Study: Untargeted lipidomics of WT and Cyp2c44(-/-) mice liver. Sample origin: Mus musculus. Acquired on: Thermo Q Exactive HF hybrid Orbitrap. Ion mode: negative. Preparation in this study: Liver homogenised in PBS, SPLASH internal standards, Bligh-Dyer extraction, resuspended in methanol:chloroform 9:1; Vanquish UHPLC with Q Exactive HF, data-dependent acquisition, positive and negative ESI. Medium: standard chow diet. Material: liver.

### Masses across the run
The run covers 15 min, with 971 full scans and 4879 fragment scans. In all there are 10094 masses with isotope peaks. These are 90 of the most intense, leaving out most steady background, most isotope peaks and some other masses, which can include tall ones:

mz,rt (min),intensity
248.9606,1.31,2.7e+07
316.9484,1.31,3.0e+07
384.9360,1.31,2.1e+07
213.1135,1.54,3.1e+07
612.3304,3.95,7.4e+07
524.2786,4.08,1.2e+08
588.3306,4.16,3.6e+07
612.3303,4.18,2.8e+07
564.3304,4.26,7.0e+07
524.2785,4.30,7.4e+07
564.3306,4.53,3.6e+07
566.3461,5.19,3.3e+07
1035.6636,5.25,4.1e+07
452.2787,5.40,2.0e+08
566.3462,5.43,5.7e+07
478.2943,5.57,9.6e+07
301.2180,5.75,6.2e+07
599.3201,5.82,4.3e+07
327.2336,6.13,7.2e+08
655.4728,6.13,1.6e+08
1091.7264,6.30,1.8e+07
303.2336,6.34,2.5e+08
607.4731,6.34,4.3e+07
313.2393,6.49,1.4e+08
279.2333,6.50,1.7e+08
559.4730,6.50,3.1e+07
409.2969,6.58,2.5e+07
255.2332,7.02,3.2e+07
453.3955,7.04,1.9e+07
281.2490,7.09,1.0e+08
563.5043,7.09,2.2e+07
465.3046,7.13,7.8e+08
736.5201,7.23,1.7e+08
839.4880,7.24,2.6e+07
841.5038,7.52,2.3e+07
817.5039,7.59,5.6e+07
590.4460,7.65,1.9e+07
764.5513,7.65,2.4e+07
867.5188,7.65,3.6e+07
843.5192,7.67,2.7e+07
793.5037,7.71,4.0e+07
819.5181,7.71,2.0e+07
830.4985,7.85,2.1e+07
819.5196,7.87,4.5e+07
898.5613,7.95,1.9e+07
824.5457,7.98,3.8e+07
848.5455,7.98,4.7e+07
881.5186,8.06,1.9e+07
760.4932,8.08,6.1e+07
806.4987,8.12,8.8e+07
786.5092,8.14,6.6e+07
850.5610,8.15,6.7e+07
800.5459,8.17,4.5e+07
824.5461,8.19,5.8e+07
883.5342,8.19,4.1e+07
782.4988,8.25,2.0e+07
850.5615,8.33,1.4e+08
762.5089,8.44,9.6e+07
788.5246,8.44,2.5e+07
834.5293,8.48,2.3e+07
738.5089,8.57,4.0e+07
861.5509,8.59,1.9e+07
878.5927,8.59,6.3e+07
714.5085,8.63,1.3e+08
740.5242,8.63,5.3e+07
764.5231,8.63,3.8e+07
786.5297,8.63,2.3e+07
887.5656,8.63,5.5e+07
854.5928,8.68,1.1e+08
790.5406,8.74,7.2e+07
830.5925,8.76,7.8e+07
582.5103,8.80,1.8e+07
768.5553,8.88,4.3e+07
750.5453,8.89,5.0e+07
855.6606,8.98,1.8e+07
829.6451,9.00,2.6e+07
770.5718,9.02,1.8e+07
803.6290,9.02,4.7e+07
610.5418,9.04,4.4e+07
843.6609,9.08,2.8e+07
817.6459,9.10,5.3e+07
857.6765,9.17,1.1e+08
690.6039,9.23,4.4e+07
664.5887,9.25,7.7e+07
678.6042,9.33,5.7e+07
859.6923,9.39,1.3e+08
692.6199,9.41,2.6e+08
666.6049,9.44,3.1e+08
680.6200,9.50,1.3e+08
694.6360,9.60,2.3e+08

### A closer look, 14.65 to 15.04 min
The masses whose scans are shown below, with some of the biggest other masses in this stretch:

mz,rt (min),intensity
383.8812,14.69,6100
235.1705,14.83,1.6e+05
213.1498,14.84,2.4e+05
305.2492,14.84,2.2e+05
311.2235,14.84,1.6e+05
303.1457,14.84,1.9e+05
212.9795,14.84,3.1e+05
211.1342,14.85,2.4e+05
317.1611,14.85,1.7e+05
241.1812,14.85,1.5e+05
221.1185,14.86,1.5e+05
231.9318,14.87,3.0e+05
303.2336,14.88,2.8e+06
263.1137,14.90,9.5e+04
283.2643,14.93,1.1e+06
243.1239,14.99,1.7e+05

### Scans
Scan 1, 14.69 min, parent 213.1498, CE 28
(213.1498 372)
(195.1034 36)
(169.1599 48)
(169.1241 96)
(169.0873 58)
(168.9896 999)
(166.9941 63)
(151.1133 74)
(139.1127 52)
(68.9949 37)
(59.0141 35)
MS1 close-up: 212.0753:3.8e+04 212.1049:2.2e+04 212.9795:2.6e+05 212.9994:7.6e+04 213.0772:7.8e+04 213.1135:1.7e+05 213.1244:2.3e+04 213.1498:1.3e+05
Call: Ion formula C12H21O3-; adduct and structure open. Much of the strong signal is not assigned to this ion. The spectrum may be mixed.

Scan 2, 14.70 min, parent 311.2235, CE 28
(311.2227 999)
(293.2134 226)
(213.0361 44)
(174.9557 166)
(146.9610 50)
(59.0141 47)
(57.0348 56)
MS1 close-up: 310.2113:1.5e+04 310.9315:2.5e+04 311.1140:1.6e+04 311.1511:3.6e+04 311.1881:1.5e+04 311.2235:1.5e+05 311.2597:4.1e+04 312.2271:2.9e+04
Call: Best ion formula, uncertain: C18H31O4-. Estimated probability 0.54. The spectrum may be mixed.
Annotated peaks:
- 311.2227 = precursor
- 293.2134 = C18H29O3- (loss of H2O)
- 59.0141 = C2H3O2-
- 57.0348 = C3H5O-

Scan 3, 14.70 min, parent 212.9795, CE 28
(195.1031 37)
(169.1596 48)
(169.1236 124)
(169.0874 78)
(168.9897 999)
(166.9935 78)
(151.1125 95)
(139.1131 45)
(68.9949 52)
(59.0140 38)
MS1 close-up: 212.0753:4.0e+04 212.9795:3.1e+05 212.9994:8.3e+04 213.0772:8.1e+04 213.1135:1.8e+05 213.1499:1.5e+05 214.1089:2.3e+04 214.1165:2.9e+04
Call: [M-H]- of C4HF7O2; best candidate, uncertain: PFBA, O=C(O)C(F)(F)C(F)(F)C(F)(F)F. Estimated probability 0.56. The spectrum may be mixed.
Ranked candidates for C4HF7O2 [M-H]-:
- PFBA, O=C(O)C(F)(F)C(F)(F)C(F)(F)F, p=56%
- something else, p=44%
Annotated peaks:
- 168.9897 = C3F7- (loss of CO2)

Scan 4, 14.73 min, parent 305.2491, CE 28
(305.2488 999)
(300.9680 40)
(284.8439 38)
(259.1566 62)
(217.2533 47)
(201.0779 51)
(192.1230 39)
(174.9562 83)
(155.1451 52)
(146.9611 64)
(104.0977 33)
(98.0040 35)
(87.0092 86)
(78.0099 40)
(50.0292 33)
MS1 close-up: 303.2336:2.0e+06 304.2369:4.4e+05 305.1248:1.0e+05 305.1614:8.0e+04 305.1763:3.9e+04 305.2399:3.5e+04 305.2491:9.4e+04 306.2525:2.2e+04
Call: Best ion formula, uncertain: C20H33O2-. The spectrum may be mixed.

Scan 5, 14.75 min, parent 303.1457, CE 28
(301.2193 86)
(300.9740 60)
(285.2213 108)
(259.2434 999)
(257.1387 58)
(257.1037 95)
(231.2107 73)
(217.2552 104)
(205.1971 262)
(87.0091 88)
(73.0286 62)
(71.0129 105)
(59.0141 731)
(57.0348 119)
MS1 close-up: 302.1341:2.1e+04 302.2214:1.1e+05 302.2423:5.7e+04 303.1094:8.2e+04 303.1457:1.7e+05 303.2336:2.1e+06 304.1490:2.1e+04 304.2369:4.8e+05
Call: Best ion formula, uncertain: C14H23O7-. This ion alone may not settle the call. The spectrum may be mixed.

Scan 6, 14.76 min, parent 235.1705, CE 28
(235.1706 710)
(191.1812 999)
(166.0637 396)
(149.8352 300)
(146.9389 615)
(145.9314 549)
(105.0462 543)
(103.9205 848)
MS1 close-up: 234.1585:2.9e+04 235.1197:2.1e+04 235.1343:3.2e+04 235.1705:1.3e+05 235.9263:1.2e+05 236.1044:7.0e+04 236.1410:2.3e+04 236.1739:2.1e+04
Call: Ion C15H23O2-, likely [M-H]- of C15H24O2; structure open. Much of the strong signal is not assigned to this ion.

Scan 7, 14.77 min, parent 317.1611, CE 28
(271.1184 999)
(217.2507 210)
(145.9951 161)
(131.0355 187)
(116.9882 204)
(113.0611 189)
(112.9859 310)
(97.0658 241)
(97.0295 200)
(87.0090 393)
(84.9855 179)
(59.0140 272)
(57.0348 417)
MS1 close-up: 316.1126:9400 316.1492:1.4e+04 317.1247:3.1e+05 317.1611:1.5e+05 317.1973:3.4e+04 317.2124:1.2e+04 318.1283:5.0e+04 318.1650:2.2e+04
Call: Best ion formula, uncertain: C15H25O7-. Estimated probability 0.65. The spectrum may be mixed.
Annotated peaks:
- 271.1184 = C13H19O6- (loss of C2H6O)
- 131.0355 = C5H7O4- (loss of C10H18O3)
- 113.0611 = C6H9O2-
- 97.0658 = C6H9O-
- 97.0295 = C5H5O2-
- 87.0090 = C3H3O3-
- 59.0140 = C2H3O2-
- 57.0348 = C3H5O-

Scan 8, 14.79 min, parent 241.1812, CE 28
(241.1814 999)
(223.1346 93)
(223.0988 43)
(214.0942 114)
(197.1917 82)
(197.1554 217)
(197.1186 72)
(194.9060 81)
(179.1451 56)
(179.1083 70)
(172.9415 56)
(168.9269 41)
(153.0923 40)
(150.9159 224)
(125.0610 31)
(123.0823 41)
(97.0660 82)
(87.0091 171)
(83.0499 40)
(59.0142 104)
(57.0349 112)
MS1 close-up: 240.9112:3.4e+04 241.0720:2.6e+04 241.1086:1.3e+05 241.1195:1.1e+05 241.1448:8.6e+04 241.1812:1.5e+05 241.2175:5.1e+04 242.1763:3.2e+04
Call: Best ion formula, uncertain: C14H25O3-. Estimated probability 0.50. The spectrum may be mixed.
Annotated peaks:
- 241.1814 = precursor
- 197.1917 = C13H25O- (loss of CO2)
- 197.1554 = C12H21O2- (loss of C2H4O)
- 197.1186 = C11H17O3- (loss of C3H8)
- 179.1451 = C12H19O- (loss of C2H6O2)
- 179.1083 = C11H15O2-
- 153.0923 = C9H13O2- (loss of C5H12O)
- 125.0610 = C7H9O2- (loss of C7H16O)
- 123.0823 = C8H11O- (loss of C6H14O2)
- 97.0660 = C6H9O- (loss of C8H16O2)
- 87.0091 = C3H3O3- (loss of C11H22)
- 83.0499 = C5H7O- (loss of C9H18O2)
- 59.0142 = C2H3O2- (loss of C12H22O)
- 57.0349 = C3H5O- (loss of C11H20O2)

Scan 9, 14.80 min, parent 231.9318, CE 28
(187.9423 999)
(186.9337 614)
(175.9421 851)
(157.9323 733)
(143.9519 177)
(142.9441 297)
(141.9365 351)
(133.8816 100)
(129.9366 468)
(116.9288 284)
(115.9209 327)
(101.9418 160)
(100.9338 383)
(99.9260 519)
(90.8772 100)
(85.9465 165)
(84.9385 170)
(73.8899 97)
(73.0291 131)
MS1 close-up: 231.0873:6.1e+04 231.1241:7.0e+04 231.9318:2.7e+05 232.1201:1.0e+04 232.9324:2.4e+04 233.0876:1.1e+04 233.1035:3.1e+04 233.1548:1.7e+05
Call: Reads as inorganic or metal-containing ion. Estimated probability 0.80.

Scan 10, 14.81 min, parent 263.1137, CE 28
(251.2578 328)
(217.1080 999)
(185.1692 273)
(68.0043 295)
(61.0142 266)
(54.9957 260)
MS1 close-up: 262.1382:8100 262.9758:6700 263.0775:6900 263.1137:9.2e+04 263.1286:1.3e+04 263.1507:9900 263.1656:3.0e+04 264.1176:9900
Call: Ion formula C11H19O7-; adduct and structure open.

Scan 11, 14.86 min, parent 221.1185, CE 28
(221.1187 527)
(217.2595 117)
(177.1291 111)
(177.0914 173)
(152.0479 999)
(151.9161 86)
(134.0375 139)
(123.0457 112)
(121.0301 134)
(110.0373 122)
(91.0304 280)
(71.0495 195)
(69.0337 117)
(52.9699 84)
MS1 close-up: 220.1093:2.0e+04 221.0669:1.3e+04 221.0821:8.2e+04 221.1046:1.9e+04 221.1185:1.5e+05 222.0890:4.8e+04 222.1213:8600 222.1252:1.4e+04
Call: Ion formula C13H17O3-; adduct and structure open. Estimated probability 0.99.
Annotated peaks:
- 221.1187 = precursor
- 177.1291 = C12H17O- (loss of CO2)
- 152.0479 = C8H8O3-•
- 134.0375 = C8H6O2-•
- 123.0457 = C7H7O2- (loss of C6H10O)
- 121.0301 = C7H5O2- (loss of C6H12O)
- 110.0373 = C6H6O2-•
- 71.0495 = C4H7O- (loss of C9H10O2)
- 69.0337 = C4H5O- (loss of C9H12O2)

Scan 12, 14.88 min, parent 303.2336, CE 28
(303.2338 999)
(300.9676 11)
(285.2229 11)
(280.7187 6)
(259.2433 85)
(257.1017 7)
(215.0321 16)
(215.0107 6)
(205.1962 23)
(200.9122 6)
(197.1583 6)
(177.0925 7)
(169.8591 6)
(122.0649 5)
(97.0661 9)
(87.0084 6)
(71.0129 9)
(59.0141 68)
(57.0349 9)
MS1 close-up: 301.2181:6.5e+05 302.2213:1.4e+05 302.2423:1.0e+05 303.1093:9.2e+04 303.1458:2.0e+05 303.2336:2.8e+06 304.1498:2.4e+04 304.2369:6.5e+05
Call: Ion C20H31O2-, likely [M-H]- of C20H32O2; structure open. Estimated probability 0.92.
Annotated peaks:
- 303.2338 = precursor
- 285.2229 = C20H29O- (loss of H2O)
- 259.2433 = C19H31- (loss of CO2)
- 205.1962 = C15H25- (loss of C5H6O2)
- 177.0925 = C11H13O2- (loss of C9H18)
- 97.0661 = C6H9O-
- 59.0141 = C2H3O2-
- 57.0349 = C3H5O-

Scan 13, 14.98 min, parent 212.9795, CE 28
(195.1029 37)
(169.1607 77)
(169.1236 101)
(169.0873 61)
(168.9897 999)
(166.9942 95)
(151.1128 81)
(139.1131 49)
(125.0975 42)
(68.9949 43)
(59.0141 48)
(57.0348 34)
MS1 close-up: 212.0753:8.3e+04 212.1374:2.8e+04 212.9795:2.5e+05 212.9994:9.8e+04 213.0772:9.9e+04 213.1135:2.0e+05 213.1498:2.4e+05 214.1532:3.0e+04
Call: [M-H]- of C4HF7O2; best candidate, uncertain: PFBA, O=C(O)C(F)(F)C(F)(F)C(F)(F)F. Estimated probability 0.56. The spectrum may be mixed.
Ranked candidates for C4HF7O2 [M-H]-:
- PFBA, O=C(O)C(F)(F)C(F)(F)C(F)(F)F, p=56%
- something else, p=44%
Annotated peaks:
- 168.9897 = C3F7- (loss of CO2)
- 68.9949 = CF3- (loss of C3F4O2)

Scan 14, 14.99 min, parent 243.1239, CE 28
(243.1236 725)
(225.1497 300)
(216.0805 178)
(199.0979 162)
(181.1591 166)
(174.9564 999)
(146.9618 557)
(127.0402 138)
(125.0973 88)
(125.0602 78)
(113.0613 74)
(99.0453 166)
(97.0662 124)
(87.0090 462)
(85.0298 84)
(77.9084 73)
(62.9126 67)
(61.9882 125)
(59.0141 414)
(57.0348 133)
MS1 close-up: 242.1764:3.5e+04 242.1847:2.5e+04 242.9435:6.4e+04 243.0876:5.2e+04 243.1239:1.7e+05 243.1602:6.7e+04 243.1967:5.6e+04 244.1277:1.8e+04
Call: Best ion formula, uncertain: C12H19O5-. The spectrum may be mixed.

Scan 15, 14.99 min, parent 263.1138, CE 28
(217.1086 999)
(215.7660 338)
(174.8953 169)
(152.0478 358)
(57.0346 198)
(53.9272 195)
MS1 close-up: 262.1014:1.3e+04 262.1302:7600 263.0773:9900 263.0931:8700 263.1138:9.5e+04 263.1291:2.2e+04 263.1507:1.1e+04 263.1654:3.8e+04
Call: Best ion formula, uncertain: C11H19O7-. Estimated probability 0.85. The spectrum may be mixed.
Annotated peaks:
- 217.1086 = C10H17O5- (loss of CH2O2)
- 152.0478 = C8H8O3-•
- 57.0346 = C3H5O-

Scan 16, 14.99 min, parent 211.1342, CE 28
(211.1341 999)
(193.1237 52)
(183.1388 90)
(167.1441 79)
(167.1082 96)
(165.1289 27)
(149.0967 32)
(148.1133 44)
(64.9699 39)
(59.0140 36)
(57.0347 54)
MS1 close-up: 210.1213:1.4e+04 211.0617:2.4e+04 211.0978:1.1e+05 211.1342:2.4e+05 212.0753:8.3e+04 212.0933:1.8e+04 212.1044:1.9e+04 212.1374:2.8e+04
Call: Ion formula C12H19O3-; adduct and structure open. Estimated probability 1.00.
Annotated peaks:
- 211.1341 = precursor
- 193.1237 = C12H17O2- (loss of H2O)
- 183.1388 = C11H19O2- (loss of CO)
- 167.1441 = C11H19O- (loss of CO2)
- 167.1082 = C10H15O2- (loss of C2H4O)
- 165.1289 = C11H17O- (loss of CH2O2)
- 149.0967 = C10H13O- (loss of C2H6O2)
- 59.0140 = C2H3O2- (loss of C10H16O)
- 57.0347 = C3H5O- (loss of C9H14O2)

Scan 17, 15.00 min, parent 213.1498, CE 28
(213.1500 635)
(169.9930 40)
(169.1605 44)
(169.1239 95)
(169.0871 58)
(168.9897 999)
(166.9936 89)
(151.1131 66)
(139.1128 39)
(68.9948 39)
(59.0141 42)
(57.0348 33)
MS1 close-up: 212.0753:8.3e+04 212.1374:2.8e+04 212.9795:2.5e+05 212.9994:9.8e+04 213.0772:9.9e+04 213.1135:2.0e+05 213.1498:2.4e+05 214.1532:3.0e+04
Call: Ion formula C12H21O3-; adduct and structure open. Much of the strong signal is not assigned to this ion. The spectrum may be mixed.

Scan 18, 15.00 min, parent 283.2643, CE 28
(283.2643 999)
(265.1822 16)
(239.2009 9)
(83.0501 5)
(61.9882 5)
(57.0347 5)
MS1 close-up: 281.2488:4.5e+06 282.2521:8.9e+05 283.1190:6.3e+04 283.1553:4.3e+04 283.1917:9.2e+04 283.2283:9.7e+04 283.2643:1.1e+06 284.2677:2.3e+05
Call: Ion formula C18H35O2-; adduct and structure open.

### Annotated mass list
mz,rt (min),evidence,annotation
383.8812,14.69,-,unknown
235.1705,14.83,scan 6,probably C15H24O2 [M-H]- (the spectrum may be mixed)
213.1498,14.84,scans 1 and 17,probably C12H21O3- (the spectrum may be mixed)
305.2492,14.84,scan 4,tentatively C20H33O2- (the spectrum may be mixed)
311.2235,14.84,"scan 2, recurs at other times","tentatively C18H31O4- (the spectrum may be mixed) (perhaps background, or a peak's tail)"
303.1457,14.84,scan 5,tentatively C14H23O7- (the spectrum may be mixed)
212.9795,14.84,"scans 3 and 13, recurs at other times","tentatively PFBA, C4HF7O2 [M-H]- (the spectrum may be mixed), usually a lab contaminant (perhaps background, or a peak's tail)"
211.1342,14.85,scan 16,C12H19O3-
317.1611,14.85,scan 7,tentatively C15H25O7- (the spectrum may be mixed)
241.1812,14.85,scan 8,tentatively C14H25O3- (the spectrum may be mixed)
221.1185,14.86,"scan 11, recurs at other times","C13H17O3- (perhaps background, or a peak's tail)"
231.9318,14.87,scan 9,probably an inorganic or metal-containing ion
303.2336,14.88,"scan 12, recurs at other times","probably C20H32O2 [M-H]- (perhaps background, or a peak's tail)"
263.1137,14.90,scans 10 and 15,probably C11H19O7-
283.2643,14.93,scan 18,probably C18H35O2-
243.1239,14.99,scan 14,tentatively C12H19O5- (the spectrum may be mixed)